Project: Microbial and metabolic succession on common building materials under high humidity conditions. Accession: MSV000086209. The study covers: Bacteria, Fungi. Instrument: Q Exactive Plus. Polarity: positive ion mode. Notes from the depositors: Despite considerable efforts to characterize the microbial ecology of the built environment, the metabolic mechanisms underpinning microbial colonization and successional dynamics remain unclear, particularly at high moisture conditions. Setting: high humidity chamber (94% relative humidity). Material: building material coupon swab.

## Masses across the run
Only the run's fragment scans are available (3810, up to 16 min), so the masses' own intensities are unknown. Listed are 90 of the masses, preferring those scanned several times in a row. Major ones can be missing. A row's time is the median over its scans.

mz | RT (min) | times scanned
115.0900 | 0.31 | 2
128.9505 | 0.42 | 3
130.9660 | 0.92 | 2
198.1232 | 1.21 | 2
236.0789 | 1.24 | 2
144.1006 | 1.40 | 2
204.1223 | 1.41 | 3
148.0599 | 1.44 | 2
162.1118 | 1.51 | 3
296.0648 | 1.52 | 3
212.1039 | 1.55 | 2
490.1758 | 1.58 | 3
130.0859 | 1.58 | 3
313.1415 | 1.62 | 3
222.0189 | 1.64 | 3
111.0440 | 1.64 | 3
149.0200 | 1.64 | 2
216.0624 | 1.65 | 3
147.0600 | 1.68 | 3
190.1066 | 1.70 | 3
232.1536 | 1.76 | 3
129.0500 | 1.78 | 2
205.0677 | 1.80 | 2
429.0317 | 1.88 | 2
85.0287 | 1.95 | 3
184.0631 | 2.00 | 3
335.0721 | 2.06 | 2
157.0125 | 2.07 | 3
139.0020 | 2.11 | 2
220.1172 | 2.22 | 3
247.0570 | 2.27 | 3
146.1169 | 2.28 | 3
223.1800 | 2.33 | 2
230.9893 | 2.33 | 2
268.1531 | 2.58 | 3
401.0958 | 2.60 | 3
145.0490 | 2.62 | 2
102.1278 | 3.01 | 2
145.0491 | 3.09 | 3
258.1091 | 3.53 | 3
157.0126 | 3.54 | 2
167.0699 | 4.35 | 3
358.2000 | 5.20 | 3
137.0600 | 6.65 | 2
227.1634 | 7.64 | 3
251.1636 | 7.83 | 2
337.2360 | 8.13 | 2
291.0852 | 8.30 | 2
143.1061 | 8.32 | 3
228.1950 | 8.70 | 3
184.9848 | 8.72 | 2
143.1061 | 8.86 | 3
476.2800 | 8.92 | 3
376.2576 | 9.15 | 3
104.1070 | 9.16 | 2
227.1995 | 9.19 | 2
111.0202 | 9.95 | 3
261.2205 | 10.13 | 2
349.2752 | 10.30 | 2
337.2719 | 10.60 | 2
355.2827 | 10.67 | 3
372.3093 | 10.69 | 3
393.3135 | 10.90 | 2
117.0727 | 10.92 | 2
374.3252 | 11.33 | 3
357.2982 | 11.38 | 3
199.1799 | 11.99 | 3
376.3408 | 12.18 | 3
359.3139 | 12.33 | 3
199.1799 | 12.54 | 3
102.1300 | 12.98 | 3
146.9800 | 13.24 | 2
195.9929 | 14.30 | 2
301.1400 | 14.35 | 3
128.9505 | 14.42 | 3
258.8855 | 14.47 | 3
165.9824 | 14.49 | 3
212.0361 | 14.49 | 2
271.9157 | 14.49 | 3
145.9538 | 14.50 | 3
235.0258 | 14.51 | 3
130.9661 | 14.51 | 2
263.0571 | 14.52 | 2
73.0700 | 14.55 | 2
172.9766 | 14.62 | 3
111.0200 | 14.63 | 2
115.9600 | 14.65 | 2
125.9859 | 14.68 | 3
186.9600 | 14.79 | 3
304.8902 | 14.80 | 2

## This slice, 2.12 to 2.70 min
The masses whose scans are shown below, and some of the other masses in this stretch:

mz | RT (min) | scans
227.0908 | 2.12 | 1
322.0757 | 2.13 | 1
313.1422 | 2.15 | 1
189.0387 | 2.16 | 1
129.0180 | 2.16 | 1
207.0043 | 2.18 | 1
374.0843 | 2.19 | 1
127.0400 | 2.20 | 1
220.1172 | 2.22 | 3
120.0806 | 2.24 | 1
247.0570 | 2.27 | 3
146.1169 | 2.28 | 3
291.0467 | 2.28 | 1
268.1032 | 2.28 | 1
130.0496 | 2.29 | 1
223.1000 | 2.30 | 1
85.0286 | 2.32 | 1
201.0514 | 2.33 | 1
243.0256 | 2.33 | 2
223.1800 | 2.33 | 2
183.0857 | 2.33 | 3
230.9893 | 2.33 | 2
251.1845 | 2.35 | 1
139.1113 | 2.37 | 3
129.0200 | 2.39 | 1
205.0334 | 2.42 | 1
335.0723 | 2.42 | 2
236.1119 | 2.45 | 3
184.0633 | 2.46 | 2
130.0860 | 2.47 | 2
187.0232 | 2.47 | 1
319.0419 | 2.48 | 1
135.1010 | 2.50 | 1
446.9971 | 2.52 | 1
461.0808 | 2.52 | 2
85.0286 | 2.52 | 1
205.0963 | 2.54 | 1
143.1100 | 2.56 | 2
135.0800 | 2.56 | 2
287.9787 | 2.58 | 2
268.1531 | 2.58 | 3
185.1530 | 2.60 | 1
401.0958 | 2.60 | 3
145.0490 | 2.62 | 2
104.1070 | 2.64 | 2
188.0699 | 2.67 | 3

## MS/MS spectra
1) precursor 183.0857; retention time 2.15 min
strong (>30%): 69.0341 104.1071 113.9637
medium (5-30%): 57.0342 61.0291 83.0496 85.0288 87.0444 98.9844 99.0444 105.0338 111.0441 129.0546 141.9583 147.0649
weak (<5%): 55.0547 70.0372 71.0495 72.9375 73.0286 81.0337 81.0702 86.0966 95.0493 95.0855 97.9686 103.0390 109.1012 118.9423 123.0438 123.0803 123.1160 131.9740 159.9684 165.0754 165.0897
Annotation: Likely Mannitol, OCC(O)C(O)C(O)C(O)CO or a close isomer (C6H14O6, [M+H]+).
Peak formulas, by exact mass: m/z 57.0342 C3H5O+; m/z 61.0291 C2H5O2+; m/z 69.0341 C4H5O+; m/z 83.0496 C5H7O+; m/z 85.0288 C4H5O2+; m/z 87.0444 C4H7O2+; m/z 99.0444 C5H7O2+; m/z 111.0441 C6H7O2+; m/z 129.0546 C6H9O3+; m/z 147.0649 C6H11O4+

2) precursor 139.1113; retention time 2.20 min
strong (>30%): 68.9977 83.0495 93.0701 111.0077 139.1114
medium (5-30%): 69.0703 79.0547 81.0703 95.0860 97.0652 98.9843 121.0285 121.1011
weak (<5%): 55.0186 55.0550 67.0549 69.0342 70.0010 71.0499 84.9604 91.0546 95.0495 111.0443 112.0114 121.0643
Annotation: Likely formula C9H14O ([M+H]+, ion C9H15O+).

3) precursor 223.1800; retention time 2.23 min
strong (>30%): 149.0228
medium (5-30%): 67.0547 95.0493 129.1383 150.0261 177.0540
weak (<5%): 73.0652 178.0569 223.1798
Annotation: Composition C13H23N2O+; not identified further. This scan alone may not settle the call. Some main peaks are unassigned, so the spectrum may be mixed.

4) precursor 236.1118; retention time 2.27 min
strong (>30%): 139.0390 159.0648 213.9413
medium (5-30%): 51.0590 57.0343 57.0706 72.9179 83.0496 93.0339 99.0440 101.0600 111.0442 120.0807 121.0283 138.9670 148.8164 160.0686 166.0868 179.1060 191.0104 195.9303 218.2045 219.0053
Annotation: Tentatively triacetin, CC(=O)OCC(COC(C)=O)OC(C)=O (C9H14O6, [M+NH4]+).
Ranked candidates for C9H14O6 [M+NH4]+: triacetin, CC(=O)OCC(COC(C)=O)OC(C)=O 0.56; 1,1-diacetyloxypropan-2-yl acetate, CC(=O)OC(C)C(OC(C)=O)OC(C)=O 0.06; something else 0.38
Peak formulas, by exact mass: m/z 57.0343 C3H5O+; m/z 57.0706 C4H9+; m/z 83.0496 C5H7O+; m/z 93.0339 C6H5O+; m/z 99.0440 C5H7O2+; m/z 101.0600 C5H9O2+; m/z 111.0442 C6H7O2+; m/z 121.0283 C7H5O2+; m/z 139.0390 C7H7O3+; m/z 159.0648 C7H11O4+

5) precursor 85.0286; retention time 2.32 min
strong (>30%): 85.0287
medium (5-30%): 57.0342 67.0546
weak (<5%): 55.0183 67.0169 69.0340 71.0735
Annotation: Likely formula C4H4O2 ([M+H]+, ion C4H5O2+).
Peak formulas, by exact mass: m/z 55.0183 C3H3O+; m/z 57.0342 C3H5O+; m/z 67.0169 C4H3O+; m/z 85.0287 C4H5O2+ (precursor)

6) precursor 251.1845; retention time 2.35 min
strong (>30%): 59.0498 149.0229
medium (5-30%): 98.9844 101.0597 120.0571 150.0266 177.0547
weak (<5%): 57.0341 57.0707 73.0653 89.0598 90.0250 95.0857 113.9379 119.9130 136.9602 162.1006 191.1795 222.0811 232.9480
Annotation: Tentative composition C12H27O5+. This spectrum alone may not be enough to confirm it. Some main peaks are unassigned, so the spectrum may be mixed.

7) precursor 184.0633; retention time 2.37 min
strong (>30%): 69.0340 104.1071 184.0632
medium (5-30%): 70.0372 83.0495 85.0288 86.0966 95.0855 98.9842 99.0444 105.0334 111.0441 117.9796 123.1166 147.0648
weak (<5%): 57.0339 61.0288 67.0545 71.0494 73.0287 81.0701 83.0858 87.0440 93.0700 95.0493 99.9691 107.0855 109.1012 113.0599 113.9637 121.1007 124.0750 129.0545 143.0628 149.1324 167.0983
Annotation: Tentatively choline sulfate, C[N+](C)(C)CCOS(=O)(=O)[O-] (C5H13NO4S, [M+H]+). Class: Organic sulfuric acids and derivatives. This scan alone may not settle the call.
Ranked candidates for C5H13NO4S [M+H]+: choline sulfate, C[N+](C)(C)CCOS(=O)(=O)[O-] 0.66; something else 0.34
Peak formulas, by exact mass: m/z 57.0339 C3H5O+; m/z 61.0288 C2H5O2+; m/z 67.0545 C5H7+; m/z 69.0340 C4H5O+; m/z 71.0494 C4H7O+; m/z 83.0495 C5H7O+; m/z 85.0288 C4H5O2+; m/z 86.0966 C5H12N+; m/z 87.0440 C4H7O2+; m/z 99.0444 C5H7O2+; m/z 104.1071 C5H14NO+; m/z 184.0632 C5H14NO4S+ (precursor)

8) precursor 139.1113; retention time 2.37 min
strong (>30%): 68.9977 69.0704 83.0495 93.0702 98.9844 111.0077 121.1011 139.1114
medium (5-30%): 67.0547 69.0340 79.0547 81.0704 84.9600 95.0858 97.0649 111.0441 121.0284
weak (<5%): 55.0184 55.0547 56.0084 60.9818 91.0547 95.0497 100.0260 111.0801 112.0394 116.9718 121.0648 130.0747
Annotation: Likely formula C9H14O ([M+H]+, ion C9H15O+).
Ranked candidates for C9H14O [M+H]+: Isophorone, CC1=CC(=O)CC(C)(C)C1 0.04; 7-methylocta-1,6-dien-3-one, C=CC(=O)CCC=C(C)C 0.04; Trans,cis-2,6-Nonadienal, CCC=CCCC=CC=O 0.03; something else 0.89
Peak formulas, by exact mass: m/z 55.0184 C3H3O+; m/z 67.0547 C5H7+; m/z 69.0340 C4H5O+; m/z 69.0704 C5H9+; m/z 79.0547 C6H7+; m/z 81.0704 C6H9+; m/z 83.0495 C5H7O+; m/z 93.0702 C7H9+; m/z 95.0858 C7H11+; m/z 97.0649 C6H9O+; m/z 121.1011 C9H13+; m/z 139.1114 C9H15O+ (precursor)

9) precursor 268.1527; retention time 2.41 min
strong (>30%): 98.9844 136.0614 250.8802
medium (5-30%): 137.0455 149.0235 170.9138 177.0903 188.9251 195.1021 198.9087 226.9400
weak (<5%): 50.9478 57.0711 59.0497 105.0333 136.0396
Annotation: Tentative composition C14H22NO4+. This scan alone may not settle the call. Some main peaks are unassigned, so the spectrum may be mixed.

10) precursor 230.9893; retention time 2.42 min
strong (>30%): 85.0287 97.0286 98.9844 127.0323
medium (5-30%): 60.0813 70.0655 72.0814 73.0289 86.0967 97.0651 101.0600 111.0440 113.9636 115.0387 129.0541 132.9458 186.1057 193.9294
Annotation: Likely formula C6H8O7 ([M+K]+, ion C6H8KO7+). Another ion of the same compound would help confirm this.
Peak formulas, by exact mass: m/z 73.0289 C3H5O2+; m/z 85.0287 C4H5O2+; m/z 97.0286 C5H5O2+; m/z 98.9844 C2H4KO2+

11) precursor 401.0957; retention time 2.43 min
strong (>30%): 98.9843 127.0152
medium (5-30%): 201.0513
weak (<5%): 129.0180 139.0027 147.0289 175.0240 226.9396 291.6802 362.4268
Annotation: Tentative composition C10H27O12P2+.
Peak formulas, by exact mass: m/z 98.9843 H4O4P+; m/z 127.0152 C2H8O4P+; m/z 201.0513 C5H14O6P+

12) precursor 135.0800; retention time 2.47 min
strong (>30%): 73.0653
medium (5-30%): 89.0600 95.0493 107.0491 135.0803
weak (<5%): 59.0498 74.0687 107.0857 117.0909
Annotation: Composition C9H11O+; not identified further.

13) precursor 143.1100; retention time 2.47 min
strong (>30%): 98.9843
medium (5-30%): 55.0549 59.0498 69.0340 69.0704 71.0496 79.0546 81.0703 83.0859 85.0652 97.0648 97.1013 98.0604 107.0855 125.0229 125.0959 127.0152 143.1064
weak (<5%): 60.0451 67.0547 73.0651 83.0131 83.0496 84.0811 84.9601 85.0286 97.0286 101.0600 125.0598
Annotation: Formula: undetermined. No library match.

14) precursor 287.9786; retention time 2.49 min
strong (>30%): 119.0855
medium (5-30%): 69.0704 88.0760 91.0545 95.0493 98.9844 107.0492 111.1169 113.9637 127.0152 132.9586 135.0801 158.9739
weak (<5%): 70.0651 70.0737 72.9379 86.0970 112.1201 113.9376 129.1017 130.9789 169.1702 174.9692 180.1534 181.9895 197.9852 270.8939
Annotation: Small ions: 69.0704 C5H9+. Candidate ion formulas, none certain: C9H11BrN3OS+, score 0.09. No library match.

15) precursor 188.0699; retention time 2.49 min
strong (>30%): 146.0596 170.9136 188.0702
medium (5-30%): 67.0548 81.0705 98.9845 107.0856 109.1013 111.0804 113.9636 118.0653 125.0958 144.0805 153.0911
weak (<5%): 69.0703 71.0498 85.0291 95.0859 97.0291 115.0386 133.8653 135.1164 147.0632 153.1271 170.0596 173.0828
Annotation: Composition C11H10NO2+; not identified further. This scan alone may not settle the call.
Peak formulas, by exact mass: m/z 67.0548 C5H7+; m/z 118.0653 C8H8N+; m/z 144.0805 C10H10N+; m/z 146.0596 C9H8NO+; m/z 188.0702 C11H10NO2+ (precursor)

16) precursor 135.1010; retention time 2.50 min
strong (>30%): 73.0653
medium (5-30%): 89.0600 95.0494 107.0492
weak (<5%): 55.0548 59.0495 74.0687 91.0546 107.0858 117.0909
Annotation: [M+H]+ of C6H14O3, probably 2-(2-Ethoxyethoxy)ethanol, CCOCCOCCO. Class: Organooxygen compounds.
Ranked candidates for C6H14O3 [M+H]+: 2-(2-Ethoxyethoxy)ethanol, CCOCCOCCO 0.80; something else 0.20
Peak formulas, by exact mass: m/z 73.0653 C4H9O+ from *CCOCC; m/z 89.0600 C4H9O2+

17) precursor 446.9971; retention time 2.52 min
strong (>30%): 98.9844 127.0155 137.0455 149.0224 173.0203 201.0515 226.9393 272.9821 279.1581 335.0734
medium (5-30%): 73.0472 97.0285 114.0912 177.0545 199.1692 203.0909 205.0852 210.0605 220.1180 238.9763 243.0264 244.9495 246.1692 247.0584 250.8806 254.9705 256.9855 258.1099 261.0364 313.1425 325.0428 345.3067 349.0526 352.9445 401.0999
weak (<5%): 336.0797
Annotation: Likely inorganic or metal-containing ion. This scan alone may not settle the call.

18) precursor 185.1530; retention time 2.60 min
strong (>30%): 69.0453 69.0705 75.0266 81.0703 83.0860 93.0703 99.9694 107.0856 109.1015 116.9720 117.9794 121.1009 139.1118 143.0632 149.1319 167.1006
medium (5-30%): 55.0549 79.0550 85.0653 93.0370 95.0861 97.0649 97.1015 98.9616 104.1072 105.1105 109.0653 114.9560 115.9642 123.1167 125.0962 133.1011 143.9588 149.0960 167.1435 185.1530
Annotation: Likely formula C11H20O2 ([M+H]+, ion C11H21O2+).
Peak formulas, by exact mass: m/z 55.0549 C4H7+; m/z 69.0705 C5H9+; m/z 79.0550 C6H7+; m/z 81.0703 C6H9+; m/z 83.0860 C6H11+; m/z 85.0653 C5H9O+; m/z 93.0703 C7H9+; m/z 95.0861 C7H11+; m/z 97.0649 C6H9O+; m/z 97.1015 C7H13+; m/z 107.0856 C8H11+; m/z 109.1015 C8H13+; m/z 121.1009 C9H13+; m/z 123.1167 C9H15+; m/z 125.0962 C8H13O+; m/z 133.1011 C10H13+; m/z 139.1118 C9H15O+; m/z 149.1319 C11H17+; m/z 167.1435 C11H19O+; m/z 185.1530 C11H21O2+ (precursor)

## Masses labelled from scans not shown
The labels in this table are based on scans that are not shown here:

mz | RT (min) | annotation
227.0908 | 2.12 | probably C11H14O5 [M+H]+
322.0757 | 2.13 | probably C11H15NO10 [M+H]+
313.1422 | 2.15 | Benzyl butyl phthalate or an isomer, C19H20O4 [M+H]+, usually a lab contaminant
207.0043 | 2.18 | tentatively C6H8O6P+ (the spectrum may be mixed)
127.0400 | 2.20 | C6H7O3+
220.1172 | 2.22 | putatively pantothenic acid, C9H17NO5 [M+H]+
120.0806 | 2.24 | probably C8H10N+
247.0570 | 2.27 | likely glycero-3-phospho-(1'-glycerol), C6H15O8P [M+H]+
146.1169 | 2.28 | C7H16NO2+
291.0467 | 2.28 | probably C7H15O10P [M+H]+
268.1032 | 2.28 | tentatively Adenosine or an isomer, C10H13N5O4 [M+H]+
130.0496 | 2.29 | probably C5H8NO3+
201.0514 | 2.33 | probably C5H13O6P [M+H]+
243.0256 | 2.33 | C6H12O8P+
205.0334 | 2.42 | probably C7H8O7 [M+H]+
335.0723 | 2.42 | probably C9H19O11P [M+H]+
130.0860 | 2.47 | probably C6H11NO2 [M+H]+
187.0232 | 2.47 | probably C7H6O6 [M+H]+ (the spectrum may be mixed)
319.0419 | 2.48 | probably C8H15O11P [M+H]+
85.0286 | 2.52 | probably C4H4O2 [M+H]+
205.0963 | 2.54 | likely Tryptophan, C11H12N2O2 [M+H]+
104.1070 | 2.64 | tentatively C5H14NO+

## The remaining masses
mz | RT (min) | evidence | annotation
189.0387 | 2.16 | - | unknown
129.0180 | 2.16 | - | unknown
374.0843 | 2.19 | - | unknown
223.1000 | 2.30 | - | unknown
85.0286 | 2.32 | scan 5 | probably C4H4O2 [M+H]+
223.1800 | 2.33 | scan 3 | probably C13H23N2O+ (the spectrum may be mixed)
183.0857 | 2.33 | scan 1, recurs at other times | likely Mannitol or an isomer, C6H14O6 [M+H]+ (perhaps background, or a peak's tail)
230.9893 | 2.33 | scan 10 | probably C6H8O7 [M+K]+
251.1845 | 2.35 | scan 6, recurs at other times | tentatively C12H27O5+ (the spectrum may be mixed) (perhaps background, or a peak's tail)
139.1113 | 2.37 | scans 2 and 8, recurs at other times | probably C9H14O [M+H]+ (perhaps background, or a peak's tail)
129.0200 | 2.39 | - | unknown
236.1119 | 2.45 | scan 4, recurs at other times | tentatively triacetin, C9H14O6 [M+NH4]+ (perhaps background, or a peak's tail)
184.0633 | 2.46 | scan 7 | tentatively choline sulfate, C5H13NO4S [M+H]+
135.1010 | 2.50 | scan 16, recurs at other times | likely 2-(2-Ethoxyethoxy)ethanol, C6H14O3 [M+H]+, usually a lab contaminant (perhaps background, or a peak's tail)
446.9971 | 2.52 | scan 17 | probably an inorganic or metal-containing ion
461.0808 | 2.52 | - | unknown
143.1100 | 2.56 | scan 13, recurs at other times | unknown (perhaps background, or a peak's tail)
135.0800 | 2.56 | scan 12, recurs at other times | probably C9H11O+ (perhaps background, or a peak's tail)
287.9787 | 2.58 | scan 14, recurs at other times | unknown (perhaps background, or a peak's tail)
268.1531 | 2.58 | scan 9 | tentatively C14H22NO4+ (the spectrum may be mixed)
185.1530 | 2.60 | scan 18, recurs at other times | probably C11H20O2 [M+H]+ (perhaps background, or a peak's tail)
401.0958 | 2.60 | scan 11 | tentatively C10H27O12P2+
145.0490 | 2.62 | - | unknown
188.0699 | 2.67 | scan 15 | probably C11H10NO2+